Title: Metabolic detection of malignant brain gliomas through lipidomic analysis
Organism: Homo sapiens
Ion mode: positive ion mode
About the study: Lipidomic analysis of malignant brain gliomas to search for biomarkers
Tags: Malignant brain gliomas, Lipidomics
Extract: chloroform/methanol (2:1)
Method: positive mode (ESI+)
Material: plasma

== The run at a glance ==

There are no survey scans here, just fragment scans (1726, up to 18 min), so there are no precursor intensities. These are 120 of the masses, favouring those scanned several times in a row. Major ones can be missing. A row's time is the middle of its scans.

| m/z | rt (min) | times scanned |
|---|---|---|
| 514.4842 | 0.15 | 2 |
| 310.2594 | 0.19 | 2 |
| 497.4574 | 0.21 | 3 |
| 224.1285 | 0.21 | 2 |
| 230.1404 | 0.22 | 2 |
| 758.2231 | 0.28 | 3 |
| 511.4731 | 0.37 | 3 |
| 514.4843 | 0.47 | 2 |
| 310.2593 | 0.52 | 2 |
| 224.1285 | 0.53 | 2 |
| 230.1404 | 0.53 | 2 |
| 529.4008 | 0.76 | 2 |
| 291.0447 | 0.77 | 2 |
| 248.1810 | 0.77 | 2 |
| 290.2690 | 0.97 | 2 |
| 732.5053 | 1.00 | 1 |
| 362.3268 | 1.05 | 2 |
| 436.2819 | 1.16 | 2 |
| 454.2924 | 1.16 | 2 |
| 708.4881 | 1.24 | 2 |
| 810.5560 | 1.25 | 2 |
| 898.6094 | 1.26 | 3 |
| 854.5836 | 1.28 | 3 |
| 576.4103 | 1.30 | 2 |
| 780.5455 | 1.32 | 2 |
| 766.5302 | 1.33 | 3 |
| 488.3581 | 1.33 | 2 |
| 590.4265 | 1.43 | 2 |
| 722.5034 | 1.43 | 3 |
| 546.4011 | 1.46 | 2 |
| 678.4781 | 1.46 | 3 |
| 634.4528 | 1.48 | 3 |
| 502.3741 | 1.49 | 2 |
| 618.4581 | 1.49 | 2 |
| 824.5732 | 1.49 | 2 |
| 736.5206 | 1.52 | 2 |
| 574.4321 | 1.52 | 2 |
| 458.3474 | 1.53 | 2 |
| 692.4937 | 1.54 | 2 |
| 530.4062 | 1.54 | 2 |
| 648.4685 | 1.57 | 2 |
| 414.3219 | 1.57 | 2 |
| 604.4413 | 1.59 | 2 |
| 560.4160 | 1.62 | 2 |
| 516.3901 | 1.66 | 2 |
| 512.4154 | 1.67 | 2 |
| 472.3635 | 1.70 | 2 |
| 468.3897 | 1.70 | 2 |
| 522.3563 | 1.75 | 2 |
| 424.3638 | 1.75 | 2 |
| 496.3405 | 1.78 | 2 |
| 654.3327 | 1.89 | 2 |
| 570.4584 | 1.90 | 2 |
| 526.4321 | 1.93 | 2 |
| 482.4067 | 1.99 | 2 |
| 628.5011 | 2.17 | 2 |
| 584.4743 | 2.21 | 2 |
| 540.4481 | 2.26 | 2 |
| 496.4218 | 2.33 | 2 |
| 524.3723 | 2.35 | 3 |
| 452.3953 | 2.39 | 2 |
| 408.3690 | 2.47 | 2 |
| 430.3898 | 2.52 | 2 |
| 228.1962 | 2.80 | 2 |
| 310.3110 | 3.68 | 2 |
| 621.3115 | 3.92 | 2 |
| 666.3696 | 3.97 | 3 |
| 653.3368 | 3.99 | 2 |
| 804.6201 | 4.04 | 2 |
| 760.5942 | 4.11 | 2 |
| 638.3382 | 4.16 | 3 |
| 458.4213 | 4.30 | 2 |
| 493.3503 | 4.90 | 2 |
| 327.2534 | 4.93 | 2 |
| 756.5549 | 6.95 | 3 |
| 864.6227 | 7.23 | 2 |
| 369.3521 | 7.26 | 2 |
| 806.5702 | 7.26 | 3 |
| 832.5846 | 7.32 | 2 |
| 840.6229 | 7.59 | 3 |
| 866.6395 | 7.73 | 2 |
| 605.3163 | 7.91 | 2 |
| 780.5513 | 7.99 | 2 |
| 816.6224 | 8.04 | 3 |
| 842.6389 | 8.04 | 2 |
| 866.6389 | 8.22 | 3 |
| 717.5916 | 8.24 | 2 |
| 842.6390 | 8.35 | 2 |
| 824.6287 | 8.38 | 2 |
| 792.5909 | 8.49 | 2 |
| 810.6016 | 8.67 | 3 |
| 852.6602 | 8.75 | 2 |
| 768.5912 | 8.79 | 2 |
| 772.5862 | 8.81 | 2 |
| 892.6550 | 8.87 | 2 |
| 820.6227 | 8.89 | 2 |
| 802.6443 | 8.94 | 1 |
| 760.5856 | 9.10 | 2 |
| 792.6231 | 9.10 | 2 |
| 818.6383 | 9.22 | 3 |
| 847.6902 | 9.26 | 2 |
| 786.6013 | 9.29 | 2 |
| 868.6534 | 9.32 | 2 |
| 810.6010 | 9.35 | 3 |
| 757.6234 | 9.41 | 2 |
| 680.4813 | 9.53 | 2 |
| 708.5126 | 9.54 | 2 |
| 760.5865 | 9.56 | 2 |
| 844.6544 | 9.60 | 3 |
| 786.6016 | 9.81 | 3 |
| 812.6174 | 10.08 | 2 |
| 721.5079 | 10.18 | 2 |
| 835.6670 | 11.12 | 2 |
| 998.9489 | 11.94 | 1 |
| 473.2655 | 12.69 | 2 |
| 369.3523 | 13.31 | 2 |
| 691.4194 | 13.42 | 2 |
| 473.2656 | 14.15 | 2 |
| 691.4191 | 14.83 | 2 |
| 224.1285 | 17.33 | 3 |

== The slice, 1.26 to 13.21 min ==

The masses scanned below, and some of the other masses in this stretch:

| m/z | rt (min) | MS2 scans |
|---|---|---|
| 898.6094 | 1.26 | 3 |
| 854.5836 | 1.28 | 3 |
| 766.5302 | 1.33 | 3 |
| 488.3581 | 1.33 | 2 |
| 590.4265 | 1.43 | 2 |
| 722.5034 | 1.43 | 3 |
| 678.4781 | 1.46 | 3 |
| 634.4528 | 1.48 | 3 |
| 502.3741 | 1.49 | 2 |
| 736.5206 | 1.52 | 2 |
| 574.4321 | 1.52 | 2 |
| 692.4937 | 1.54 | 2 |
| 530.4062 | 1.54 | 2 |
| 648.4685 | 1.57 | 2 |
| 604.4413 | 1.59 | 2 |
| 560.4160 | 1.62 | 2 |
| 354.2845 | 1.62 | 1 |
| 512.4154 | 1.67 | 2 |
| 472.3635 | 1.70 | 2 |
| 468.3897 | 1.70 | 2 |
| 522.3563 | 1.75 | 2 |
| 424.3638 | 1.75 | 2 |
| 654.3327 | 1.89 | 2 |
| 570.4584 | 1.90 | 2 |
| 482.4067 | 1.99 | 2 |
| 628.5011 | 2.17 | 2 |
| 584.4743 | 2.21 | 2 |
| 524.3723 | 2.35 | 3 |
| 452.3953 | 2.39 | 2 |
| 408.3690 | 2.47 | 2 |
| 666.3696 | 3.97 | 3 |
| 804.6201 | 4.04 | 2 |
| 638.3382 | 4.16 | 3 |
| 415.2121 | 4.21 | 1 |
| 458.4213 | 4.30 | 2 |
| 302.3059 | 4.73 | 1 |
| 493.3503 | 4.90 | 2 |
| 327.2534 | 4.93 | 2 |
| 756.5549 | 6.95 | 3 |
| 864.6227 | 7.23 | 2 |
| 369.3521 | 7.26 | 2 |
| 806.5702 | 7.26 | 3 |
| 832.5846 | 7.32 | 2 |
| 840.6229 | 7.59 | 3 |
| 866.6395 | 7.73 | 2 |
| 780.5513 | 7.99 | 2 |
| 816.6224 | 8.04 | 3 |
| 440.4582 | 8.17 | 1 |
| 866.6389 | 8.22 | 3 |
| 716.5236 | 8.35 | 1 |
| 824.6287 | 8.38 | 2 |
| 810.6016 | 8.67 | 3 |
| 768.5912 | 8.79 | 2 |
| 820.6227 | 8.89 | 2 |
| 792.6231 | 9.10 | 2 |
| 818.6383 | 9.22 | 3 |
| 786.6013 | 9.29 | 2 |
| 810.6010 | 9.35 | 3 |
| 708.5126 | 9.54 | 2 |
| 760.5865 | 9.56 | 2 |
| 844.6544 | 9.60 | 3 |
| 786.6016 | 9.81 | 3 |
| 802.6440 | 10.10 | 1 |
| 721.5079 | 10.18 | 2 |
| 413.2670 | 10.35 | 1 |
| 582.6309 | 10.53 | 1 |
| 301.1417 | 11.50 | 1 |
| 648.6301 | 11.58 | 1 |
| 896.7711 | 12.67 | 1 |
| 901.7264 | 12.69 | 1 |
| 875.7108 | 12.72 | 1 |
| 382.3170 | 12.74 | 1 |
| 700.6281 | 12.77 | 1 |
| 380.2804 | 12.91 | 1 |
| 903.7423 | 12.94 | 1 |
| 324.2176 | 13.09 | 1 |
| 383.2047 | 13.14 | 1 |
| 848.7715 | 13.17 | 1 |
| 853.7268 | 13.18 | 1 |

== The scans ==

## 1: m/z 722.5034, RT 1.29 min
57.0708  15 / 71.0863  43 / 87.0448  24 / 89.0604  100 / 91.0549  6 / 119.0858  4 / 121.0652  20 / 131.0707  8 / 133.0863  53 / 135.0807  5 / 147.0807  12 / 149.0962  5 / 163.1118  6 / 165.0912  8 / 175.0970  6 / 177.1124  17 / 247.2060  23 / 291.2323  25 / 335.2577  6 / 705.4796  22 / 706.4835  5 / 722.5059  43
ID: [M+NH4]+ of C37H68O12; a weak lead is CCCCCCCCCc1ccc(OCCOCCOCCOCCOCCOCCOCCOCCOCCOCCOCCO)cc1 or something close to it. Estimated probability 0.52. Class: Phenol ethers.
Assigned peaks: 722.5059: C37H72NO12+ precursor; 705.4796: C37H69O12+ loss of NH3; 247.2060: C17H27O+; 177.1124: C8H17O4+; 175.0970: C8H15O4+; 165.0912: C10H13O2+; 163.1118: C11H15O+; 149.0962: C10H13O+; 147.0807: C10H11O+; 135.0807: C9H11O+; 133.0863: C6H13O3+; 131.0707: C6H11O3+; 121.0652: C8H9O+; 119.0858: C9H11+; 91.0549: C7H7+; 89.0604: C4H9O2+; 87.0448: C4H7O2+; 71.0863: C5H11+; 57.0708: C4H9+
Chance of each structure for C37H68O12 [M+NH4]+: CCCCCCCCCc1ccc(OCCOCCOCCOCCOCCOCCOCCOCCOCCOCCOCCO)cc1: 0.37; CCCCCCC(C)(C)c1ccc(OCCOCCOCCOCCOCCOCCOCCOCCOCCOCCOCCO)cc1: 0.11; CCC(C)CCC(CC)c1ccc(OCCOCCOCCOCCOCCOCCOCCOCCOCCOCCOCCO)cc1: 0.06; other: 0.46

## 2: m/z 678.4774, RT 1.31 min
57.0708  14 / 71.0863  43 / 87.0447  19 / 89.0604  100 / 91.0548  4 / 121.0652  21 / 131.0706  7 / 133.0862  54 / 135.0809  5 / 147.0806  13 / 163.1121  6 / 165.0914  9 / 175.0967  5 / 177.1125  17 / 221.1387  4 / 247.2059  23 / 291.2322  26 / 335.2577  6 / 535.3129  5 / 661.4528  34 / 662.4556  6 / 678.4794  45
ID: Likely formula C35H64O11 ([M+NH4]+, ion C35H68NO11+). Estimated probability 0.96. Class: Phenol ethers.
Assigned peaks: 678.4794: C35H68NO11+ precursor; 535.3129: C26H47O11+; 247.2059: C17H27O+; 221.1387: C10H21O5+; 177.1125: C8H17O4+; 175.0967: C8H15O4+; 165.0914: C10H13O2+; 163.1121: C11H15O+; 147.0806: C10H11O+; 135.0809: C9H11O+; 133.0862: C6H13O3+; 131.0706: C6H11O3+; 121.0652: C8H9O+; 91.0548: C7H7+; 89.0604: C4H9O2+; 87.0447: C4H7O2+; 71.0863: C5H11+; 57.0708: C4H9+
Chance of each structure for C35H64O11 [M+NH4]+: CCCCCCCCCc1ccc(OCCOCCOCCOCCOCCOCCOCCOCCOCCOCCO)cc1: 0.29; CCCCCCC(C)(C)c1ccc(OCCOCCOCCOCCOCCOCCOCCOCCOCCOCCO)cc1: 0.14; CC(C)C(C)CC(C)(C)c1ccc(OCCOCCOCCOCCOCCOCCOCCOCCOCCOCCO)cc1: 0.06; CC(C)CCCCCCc1ccc(OCCOCCOCCOCCOCCOCCOCCOCCOCCOCCO)cc1: 0.03; other: 0.48

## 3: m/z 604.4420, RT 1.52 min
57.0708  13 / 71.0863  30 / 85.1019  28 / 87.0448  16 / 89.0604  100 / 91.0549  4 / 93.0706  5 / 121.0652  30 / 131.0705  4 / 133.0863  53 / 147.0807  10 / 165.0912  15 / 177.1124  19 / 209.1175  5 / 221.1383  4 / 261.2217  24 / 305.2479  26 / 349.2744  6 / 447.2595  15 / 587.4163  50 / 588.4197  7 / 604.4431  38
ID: Likely formula C32H58O9 ([M+NH4]+, ion C32H62NO9+). Estimated probability 0.92.
Assigned peaks: 604.4431: C32H62NO9+ precursor; 261.2217: C18H29O+; 209.1175: C12H17O3+; 165.0912: C10H13O2+; 147.0807: C10H11O+; 131.0705: C6H11O3+; 121.0652: C8H9O+; 93.0706: C7H9+; 91.0549: C7H7+; 87.0448: C4H7O2+; 85.1019: C6H13+; 71.0863: C5H11+; 57.0708: C4H9+
Chance of each structure for C32H58O9 [M+NH4]+: CCCCCCCCCCc1ccc(OCCOCCOCCOCCOCCOCCOCCOCCO)cc1 (in silico): 0.10; other: 0.90

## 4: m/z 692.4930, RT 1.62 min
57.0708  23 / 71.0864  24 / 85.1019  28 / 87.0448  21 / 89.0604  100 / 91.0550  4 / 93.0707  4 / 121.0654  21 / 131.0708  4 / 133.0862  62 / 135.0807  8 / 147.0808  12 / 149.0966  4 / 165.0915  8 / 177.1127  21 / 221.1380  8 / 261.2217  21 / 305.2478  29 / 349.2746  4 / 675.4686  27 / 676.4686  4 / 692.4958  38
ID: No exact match. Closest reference: Nonoxynol-9, CCCCCCCCCc1ccc(OCCOCCOCCOCCOCCOCCOCCOCCOCCO)cc1 ([M+NH4]+ 634.4525), shifted by +58.0419 (+C3H6O). (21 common, 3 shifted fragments) That gives C36H66O11 ([M+NH4]+). The scaffold is a hypothesis.
Assigned peaks: 692.4958: C36H70NO11+ precursor; 349.2746: C22H37O3+; 177.1127: C8H17O4+; 165.0915: C10H13O2+; 149.0966: C10H13O+; 147.0808: C10H11O+; 135.0807: C9H11O+; 133.0862: C6H13O3+; 131.0708: C6H11O3+; 121.0654: C8H9O+; 93.0707: C7H9+; 91.0550: C7H7+; 89.0604: C4H9O2+; 87.0448: C4H7O2+; 85.1019: C6H13+; 71.0864: C5H11+; 57.0708: C4H9+

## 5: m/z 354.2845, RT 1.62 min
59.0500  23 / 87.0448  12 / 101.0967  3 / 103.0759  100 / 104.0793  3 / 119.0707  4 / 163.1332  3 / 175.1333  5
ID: Likely formula C17H36O6 ([M+NH4]+, ion C17H40NO6+). Estimated probability 0.95. Class: Organooxygen compounds.
Assigned peaks: 175.1333: C9H19O3+; 103.0759: C5H11O2+; 87.0448: C4H7O2+; 59.0500: C3H7O+
Chance of each structure for C17H36O6 [M+NH4]+: CCCCOCCOCCOCOCCOCCOCCCC: 0.42; other: 0.58

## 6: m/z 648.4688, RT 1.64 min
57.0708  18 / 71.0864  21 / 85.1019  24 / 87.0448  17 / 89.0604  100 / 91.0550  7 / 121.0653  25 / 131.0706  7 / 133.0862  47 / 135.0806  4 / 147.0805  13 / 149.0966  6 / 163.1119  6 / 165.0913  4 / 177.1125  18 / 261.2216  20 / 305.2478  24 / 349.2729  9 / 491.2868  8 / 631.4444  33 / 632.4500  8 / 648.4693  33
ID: Level 3: related to the [M+NH4]+ ion of Nonoxynol-9, CCCCCCCCCc1ccc(OCCOCCOCCOCCOCCOCCOCCOCCOCCO)cc1, with +CH2 (+14.0157 Da). (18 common, 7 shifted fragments) Likely C34H62O10, observed as [M+NH4]+. Suggests one more CH2 (methylated form or homolog). The formula is firmer than the structure.
Assigned peaks: 648.4693: C34H66NO10+ precursor; 631.4444: C34H63O10+ loss of NH3; 491.2868: C24H43O10+; 261.2216: C18H29O+; 165.0913: C10H13O2+; 163.1119: C11H15O+; 149.0966: C10H13O+; 147.0805: C10H11O+; 135.0806: C9H11O+; 131.0706: C6H11O3+; 121.0653: C8H9O+; 91.0550: C7H7+; 87.0448: C4H7O2+; 85.1019: C6H13+; 71.0864: C5H11+; 57.0708: C4H9+

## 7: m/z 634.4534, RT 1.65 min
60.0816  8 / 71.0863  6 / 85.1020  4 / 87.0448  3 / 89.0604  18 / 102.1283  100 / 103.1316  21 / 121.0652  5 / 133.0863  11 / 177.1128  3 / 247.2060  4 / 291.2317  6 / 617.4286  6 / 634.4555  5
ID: Ion formula C33H64NO10+; adduct and structure open. Estimated probability 0.91.
Assigned peaks: 634.4555: C33H64NO10+ precursor; 617.4286: C33H61O10+ loss of NH3; 133.0863: C6H13O3+; 121.0652: C8H9O+; 89.0604: C4H9O2+; 85.1020: C6H13+; 71.0863: C5H11+

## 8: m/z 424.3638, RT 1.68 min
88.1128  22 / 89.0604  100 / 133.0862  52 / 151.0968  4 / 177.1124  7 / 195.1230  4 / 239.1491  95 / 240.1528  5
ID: Ion formula C22H50NO6+; adduct and structure open. Estimated probability 0.98. Class: Organooxygen compounds.
Assigned peaks: 151.0968: C6H15O4+

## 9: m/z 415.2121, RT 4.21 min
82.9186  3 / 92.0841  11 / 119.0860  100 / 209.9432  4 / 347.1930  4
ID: Best ion formula, uncertain: C24H31O6+. Estimated probability 0.86.
Assigned peaks: 119.0860: C9H11+

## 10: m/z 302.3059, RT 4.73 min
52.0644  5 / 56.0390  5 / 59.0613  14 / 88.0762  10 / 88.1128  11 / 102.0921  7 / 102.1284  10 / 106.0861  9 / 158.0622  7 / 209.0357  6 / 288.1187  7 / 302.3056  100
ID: Ion formula C18H40NO2+; adduct and structure open. Estimated probability 0.98.
Assigned peaks: 302.3056: C18H40NO2+ precursor; 106.0861: C4H12NO2+; 102.1284: C6H16N+; 102.0921: C5H12NO+; 88.1128: C5H14N+; 88.0762: C4H10NO+

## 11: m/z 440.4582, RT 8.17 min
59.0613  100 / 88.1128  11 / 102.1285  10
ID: By mass alone: 102.1285 C6H16N+, 88.1128 C5H14N+.

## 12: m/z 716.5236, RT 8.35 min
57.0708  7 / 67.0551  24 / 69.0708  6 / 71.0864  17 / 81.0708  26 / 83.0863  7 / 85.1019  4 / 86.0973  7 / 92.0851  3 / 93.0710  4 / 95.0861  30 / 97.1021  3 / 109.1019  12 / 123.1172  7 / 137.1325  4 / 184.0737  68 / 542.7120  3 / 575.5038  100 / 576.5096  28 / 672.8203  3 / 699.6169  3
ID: Ion formula C39H75NO8P+; adduct and structure open. Estimated probability 1.00. Class: Glycerophospholipids.
Assigned peaks: 184.0737: C5H15NO4P+; 123.1172: C9H15+; 109.1019: C8H13+; 95.0861: C7H11+; 93.0710: C7H9+; 86.0973: C5H12N+; 85.1019: C6H13+; 83.0863: C6H11+; 81.0708: C6H9+; 71.0864: C5H11+; 69.0708: C5H9+; 67.0551: C5H7+; 57.0708: C4H9+

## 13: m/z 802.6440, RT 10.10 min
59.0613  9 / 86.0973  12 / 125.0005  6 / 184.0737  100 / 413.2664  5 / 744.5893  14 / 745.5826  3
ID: A weak lead: SM 39:3;O3, C44H85N2O7P, [M+NH4]+. Estimated probability 0.60.
Assigned peaks: 184.0737: C5H15NO4P+; 125.0005: C2H6O4P+; 86.0973: C5H12N+; 59.0613: C2H7N2+

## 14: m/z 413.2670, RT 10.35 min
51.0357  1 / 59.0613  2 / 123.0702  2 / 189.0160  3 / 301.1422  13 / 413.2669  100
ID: [M+Na]+ of C24H38O4; a weak lead is Dioctyl Phthalate, CCCCCCCCOC(=O)c1ccccc1C(=O)OCCCCCCCC or something close to it. Estimated probability 0.57. Class: Benzene and substituted derivatives.
Assigned peaks: 413.2669: C24H38NaO4+ precursor; 301.1422: C16H22NaO4+; 189.0160: C8H6NaO4+
Chance of each structure for C24H38O4 [M+Na]+: Dioctyl Phthalate, CCCCCCCCOC(=O)c1ccccc1C(=O)OCCCCCCCC: 0.44; Diisooctyl phthalate, CC(C)CCCCCOC(=O)c1ccccc1C(=O)OCCCCCC(C)C: 0.14; CCCCCCC(C)OC(=O)c1ccccc1C(=O)OC(C)CCCCCC: 0.05; other: 0.37

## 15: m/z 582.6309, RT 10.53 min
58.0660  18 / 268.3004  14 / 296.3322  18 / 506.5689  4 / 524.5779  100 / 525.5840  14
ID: Tentative formulas, best first: C37H80N3O+ 0.22.

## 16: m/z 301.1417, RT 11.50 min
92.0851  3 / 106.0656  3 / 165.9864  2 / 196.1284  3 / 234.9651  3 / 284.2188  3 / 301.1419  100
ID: Best ion formula, uncertain: C16H22NaO4+. May be an in-source fragment.

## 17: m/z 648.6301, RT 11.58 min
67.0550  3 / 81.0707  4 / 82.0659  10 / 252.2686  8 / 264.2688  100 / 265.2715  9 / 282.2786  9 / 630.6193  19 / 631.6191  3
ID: Ion formula C42H82NO3+; adduct and structure open.

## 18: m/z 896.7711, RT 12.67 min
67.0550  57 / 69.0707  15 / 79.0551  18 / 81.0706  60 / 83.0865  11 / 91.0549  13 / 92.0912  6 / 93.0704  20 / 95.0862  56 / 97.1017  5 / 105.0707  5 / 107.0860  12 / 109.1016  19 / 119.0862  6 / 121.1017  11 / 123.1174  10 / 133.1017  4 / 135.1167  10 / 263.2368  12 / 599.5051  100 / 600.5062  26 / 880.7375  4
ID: Level 3: TG 54:6 | C57H98O6 | [M+NH4]+.
Assigned peaks: 599.5051: C39H67O4+; 135.1167: C10H15+; 123.1174: C9H15+; 121.1017: C9H13+; 119.0862: C9H11+; 109.1016: C8H13+; 107.0860: C8H11+; 105.0707: C8H9+; 97.1017: C7H13+; 95.0862: C7H11+; 93.0704: C7H9+; 91.0549: C7H7+; 83.0865: C6H11+; 81.0706: C6H9+; 79.0551: C6H7+; 69.0707: C5H9+; 67.0550: C5H7+

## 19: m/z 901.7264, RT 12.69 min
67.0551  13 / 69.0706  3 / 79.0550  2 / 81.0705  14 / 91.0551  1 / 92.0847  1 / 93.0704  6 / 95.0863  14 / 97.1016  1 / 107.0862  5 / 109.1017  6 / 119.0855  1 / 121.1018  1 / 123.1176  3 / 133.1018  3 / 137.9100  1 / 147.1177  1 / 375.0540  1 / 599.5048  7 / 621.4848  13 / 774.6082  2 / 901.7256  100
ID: Elutes with scan 18, and together they fit one molecule, C57H98O6, as [M+NH4]+ there and [M+Na]+ here. So this ion is probably C57H98NaO6+.
Assigned peaks: 901.7256: C57H98NaO6+ precursor; 147.1177: C11H15+; 133.1018: C10H13+; 123.1176: C9H15+; 121.1018: C9H13+; 119.0855: C9H11+; 109.1017: C8H13+; 107.0862: C8H11+; 97.1016: C7H13+; 95.0863: C7H11+; 93.0704: C7H9+; 91.0551: C7H7+; 81.0705: C6H9+; 79.0550: C6H7+; 69.0706: C5H9+; 67.0551: C5H7+

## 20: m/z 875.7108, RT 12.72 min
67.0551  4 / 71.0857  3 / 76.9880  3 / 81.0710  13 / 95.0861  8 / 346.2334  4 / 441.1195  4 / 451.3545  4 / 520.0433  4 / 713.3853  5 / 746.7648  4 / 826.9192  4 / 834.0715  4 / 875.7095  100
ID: Ion formula C55H96NaO6+; adduct and structure open. This scan alone may not settle the call.

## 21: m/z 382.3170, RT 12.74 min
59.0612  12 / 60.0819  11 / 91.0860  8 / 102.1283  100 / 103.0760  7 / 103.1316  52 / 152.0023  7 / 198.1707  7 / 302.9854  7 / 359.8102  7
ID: By mass alone: 103.0760 C5H11O2+, 102.1283 C6H16N+, 59.0612 C2H7N2+.

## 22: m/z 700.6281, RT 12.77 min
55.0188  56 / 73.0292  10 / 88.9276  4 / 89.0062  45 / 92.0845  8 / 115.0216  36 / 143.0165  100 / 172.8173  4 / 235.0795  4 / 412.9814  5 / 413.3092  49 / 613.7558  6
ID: Best ion formula, uncertain: C42H86NO4S+. Estimated probability 0.58.
Assigned peaks: 143.0165: C6H7O2S+; 115.0216: C5H7OS+; 89.0062: C3H5OS+; 73.0292: C3H5O2+; 55.0188: C3H3O+
Chance of each structure for C42H82O4S [M+NH4]+: CC(C)CCCCCCCCCCCCCCCOC(=O)CCSCCC(=O)OCCCCCCCCCCCCCCCC(C)C: 0.20; octadecyl 3-(3-octadecoxy-3-oxopropyl)sulfanylpropanoate, CCCCCCCCCCCCCCCCCCOC(=O)CCSCCC(=O)OCCCCCCCCCCCCCCCCCC: 0.11; CCCCCCCCC(CCCCCCCC)COC(=O)CCSCCC(=O)OCC(CCCCCCCC)CCCCCCCC: 0.07; other: 0.62

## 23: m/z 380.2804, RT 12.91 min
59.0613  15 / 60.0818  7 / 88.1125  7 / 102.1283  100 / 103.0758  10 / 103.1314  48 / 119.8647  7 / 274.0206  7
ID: Best ion formula, uncertain: C22H38NO4+. This scan alone may not settle the call. Estimated probability 0.80.
Assigned peaks: 103.0758: C5H11O2+; 102.1283: C6H16N+; 88.1125: C5H14N+; 60.0818: C3H10N+

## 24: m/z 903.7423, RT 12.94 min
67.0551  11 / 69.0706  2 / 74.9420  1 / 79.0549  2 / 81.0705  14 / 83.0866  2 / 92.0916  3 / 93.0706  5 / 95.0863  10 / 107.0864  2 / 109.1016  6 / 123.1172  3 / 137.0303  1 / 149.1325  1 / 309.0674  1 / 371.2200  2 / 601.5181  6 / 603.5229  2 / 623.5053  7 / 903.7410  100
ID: Best ion formula, uncertain: C57H100NaO6+.
Assigned peaks: 903.7410: C57H100NaO6+ precursor; 601.5181: C37H70NaO4+; 371.2200: C21H32NaO4+; 149.1325: C11H17+; 123.1172: C9H15+; 109.1016: C8H13+; 107.0864: C8H11+; 95.0863: C7H11+; 93.0706: C7H9+; 83.0866: C6H11+; 81.0705: C6H9+; 79.0549: C6H7+; 69.0706: C5H9+; 67.0551: C5H7+

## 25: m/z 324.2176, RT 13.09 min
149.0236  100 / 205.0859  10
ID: [M+NH4]+ of C18H26O4; a weak lead is 2-O-(3-methylbutyl) 1-O-pentyl benzene-1,2-dicarboxylate, CCCCCOC(=O)c1ccccc1C(=O)OCCC(C)C or something close to it. Estimated probability 0.51. Class: Benzene and substituted derivatives.
Assigned peaks: 149.0236: C8H5O3+

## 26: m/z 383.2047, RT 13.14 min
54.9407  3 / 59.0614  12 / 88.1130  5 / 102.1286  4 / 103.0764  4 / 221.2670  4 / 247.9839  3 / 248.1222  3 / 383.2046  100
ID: Ion formula C18H32NaO7+; adduct and structure open. Another ion of the same compound would help confirm this.

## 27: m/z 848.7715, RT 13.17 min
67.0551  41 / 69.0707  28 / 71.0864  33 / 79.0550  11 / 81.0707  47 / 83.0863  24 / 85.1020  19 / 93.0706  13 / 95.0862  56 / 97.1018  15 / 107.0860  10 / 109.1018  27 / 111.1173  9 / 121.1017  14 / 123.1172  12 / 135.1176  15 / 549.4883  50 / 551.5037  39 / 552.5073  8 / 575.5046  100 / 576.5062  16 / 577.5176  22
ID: [M+NH4]+ of TG 50:2, C53H98O6 (rule-based lipid annotation). Only the total of carbons and double bonds is known.
Assigned peaks: 575.5046: C37H67O4+; 135.1176: C10H15+; 123.1172: C9H15+; 121.1017: C9H13+; 111.1173: C8H15+; 109.1018: C8H13+; 107.0860: C8H11+; 97.1018: C7H13+; 95.0862: C7H11+; 93.0706: C7H9+; 85.1020: C6H13+; 83.0863: C6H11+; 81.0707: C6H9+; 79.0550: C6H7+; 71.0864: C5H11+; 69.0707: C5H9+; 67.0551: C5H7+

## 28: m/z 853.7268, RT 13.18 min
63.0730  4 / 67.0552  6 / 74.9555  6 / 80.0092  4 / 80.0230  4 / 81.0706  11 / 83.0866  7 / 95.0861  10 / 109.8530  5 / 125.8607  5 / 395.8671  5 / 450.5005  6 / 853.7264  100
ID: Elutes with scan 27, and together they fit one molecule, C53H98O6, as [M+NH4]+ there and [M+Na]+ here. So this ion is probably C53H98NaO6+.
Assigned peaks: 853.7264: C53H98NaO6+ precursor; 95.0861: C7H11+; 83.0866: C6H11+; 81.0706: C6H9+; 67.0552: C5H7+

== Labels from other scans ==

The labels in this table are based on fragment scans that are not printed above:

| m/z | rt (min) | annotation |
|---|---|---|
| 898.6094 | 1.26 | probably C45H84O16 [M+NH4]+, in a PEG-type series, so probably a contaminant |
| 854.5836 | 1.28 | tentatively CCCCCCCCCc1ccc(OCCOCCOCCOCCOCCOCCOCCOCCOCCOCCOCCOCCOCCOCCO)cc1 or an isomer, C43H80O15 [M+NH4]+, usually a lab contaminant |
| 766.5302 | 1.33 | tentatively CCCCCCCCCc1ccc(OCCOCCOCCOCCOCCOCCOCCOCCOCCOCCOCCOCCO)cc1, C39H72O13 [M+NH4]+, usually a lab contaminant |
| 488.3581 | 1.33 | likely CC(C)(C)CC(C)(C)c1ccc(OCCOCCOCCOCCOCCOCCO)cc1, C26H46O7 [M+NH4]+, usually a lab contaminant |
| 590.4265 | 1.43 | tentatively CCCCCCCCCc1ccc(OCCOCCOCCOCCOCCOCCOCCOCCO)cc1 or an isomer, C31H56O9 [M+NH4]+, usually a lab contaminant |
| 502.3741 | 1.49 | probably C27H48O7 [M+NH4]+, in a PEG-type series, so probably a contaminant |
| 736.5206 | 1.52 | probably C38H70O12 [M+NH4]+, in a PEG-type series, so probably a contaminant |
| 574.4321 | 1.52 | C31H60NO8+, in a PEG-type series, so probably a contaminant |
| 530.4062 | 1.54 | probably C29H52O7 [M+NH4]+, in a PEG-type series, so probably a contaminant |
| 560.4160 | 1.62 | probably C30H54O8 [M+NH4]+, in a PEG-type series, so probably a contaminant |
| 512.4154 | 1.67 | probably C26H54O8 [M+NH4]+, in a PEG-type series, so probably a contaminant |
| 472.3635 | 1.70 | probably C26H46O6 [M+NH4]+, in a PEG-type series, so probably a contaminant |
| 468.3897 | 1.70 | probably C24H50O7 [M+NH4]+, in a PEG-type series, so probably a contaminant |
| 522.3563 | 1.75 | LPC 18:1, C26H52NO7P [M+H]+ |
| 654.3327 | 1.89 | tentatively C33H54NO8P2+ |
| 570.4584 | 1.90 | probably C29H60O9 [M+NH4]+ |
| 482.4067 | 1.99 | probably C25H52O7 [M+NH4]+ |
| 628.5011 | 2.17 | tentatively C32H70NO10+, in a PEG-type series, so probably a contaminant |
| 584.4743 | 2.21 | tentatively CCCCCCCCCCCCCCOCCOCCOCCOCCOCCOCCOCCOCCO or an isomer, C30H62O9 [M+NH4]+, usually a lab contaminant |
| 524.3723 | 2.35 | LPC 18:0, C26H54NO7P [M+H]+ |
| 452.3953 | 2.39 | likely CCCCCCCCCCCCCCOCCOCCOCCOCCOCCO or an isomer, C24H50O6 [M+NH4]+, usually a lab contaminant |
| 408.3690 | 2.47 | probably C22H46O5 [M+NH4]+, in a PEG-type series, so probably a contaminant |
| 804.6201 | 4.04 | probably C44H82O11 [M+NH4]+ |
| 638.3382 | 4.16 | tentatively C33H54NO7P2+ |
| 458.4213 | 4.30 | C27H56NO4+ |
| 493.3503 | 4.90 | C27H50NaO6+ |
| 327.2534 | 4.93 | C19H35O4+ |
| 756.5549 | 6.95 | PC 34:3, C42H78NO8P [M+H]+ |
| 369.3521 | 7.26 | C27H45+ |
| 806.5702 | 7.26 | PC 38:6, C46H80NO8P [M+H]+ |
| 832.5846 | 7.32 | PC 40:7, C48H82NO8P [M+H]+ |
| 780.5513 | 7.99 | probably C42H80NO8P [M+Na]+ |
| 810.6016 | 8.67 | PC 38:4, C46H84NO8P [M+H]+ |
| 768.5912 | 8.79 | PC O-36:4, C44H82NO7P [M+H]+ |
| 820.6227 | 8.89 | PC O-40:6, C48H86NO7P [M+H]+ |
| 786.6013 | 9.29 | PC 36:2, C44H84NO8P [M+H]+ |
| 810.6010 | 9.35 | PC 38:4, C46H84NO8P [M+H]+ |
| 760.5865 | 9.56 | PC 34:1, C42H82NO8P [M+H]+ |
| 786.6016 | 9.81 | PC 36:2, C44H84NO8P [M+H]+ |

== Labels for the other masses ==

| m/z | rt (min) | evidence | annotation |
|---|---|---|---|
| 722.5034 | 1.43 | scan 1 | tentatively CCCCCCCCCc1ccc(OCCOCCOCCOCCOCCOCCOCCOCCOCCOCCOCCO)cc1 or an isomer, C37H68O12 [M+NH4]+, usually a lab contaminant |
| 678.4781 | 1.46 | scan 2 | probably C35H64O11 [M+NH4]+, in a PEG-type series, so probably a contaminant |
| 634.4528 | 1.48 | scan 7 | C33H64NO10+, in a PEG-type series, so probably a contaminant |
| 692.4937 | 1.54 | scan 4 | probably C36H66O11 [M+NH4]+, in a PEG-type series, so probably a contaminant |
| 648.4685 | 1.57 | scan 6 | probably C34H62O10 [M+NH4]+, in a PEG-type series, so probably a contaminant |
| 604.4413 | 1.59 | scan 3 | probably C32H58O9 [M+NH4]+, in a PEG-type series, so probably a contaminant |
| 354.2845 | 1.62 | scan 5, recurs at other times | probably C17H36O6 [M+NH4]+ (perhaps background, or a peak's tail) |
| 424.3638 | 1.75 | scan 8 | C22H50NO6+, in a PEG-type series, so probably a contaminant |
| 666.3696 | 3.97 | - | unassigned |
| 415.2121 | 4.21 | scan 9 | tentatively C24H31O6+ |
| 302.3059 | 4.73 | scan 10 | C18H40NO2+ |
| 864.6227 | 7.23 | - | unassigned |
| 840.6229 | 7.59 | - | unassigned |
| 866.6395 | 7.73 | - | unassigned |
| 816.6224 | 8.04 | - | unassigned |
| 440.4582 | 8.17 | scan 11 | unassigned |
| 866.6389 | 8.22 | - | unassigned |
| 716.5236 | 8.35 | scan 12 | C39H75NO8P+ |
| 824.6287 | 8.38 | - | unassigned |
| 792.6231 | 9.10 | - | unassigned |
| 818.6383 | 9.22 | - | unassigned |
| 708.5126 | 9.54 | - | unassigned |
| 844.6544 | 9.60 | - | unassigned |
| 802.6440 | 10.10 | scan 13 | tentatively SM 39:3;O3, C44H85N2O7P [M+NH4]+ |
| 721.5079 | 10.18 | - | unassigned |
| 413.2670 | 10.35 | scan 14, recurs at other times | tentatively Dioctyl Phthalate or an isomer, C24H38O4 [M+Na]+, usually a lab contaminant (perhaps background, or a peak's tail) |
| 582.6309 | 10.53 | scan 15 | unassigned |
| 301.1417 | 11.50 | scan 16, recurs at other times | tentatively C16H22NaO4+ (perhaps background, or a peak's tail) |
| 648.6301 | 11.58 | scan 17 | probably C42H82NO3+ |
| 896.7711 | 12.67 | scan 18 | TG 54:6, C57H98O6 [M+NH4]+ |
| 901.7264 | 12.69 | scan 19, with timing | probably [M+Na]+ of the molecule that gives 896.7711 (TG 54:6) |
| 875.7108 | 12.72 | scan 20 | probably C55H96NaO6+ |
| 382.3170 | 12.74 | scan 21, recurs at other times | unassigned (perhaps background, or a peak's tail) |
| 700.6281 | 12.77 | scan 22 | tentatively C42H86NO4S+ |
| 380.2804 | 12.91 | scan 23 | tentatively C22H38NO4+ |
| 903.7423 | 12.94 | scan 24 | tentatively C57H100NaO6+ |
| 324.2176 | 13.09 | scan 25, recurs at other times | tentatively 2-O-(3-methylbutyl) 1-O-pentyl benzene-1,2-dicarboxylate or an isomer, C18H26O4 [M+NH4]+, usually a lab contaminant (perhaps background, or a peak's tail) |
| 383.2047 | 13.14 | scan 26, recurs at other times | probably C18H32NaO7+ (perhaps background, or a peak's tail) |
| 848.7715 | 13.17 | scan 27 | TG 50:2, C53H98O6 [M+NH4]+ |
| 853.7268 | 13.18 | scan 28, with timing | probably [M+Na]+ of the molecule that gives 848.7715 (TG 50:2) |

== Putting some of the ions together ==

- At 12.67 min, 2 masses probably come from one molecule, TG 54:6 (C57H98O6): 896.7711 [M+NH4]+ and 901.7264 [M+Na]+.
- At 13.17 min, 2 masses probably come from one molecule, TG 50:2 (C53H98O6): 848.7715 [M+NH4]+ and 853.7268 [M+Na]+.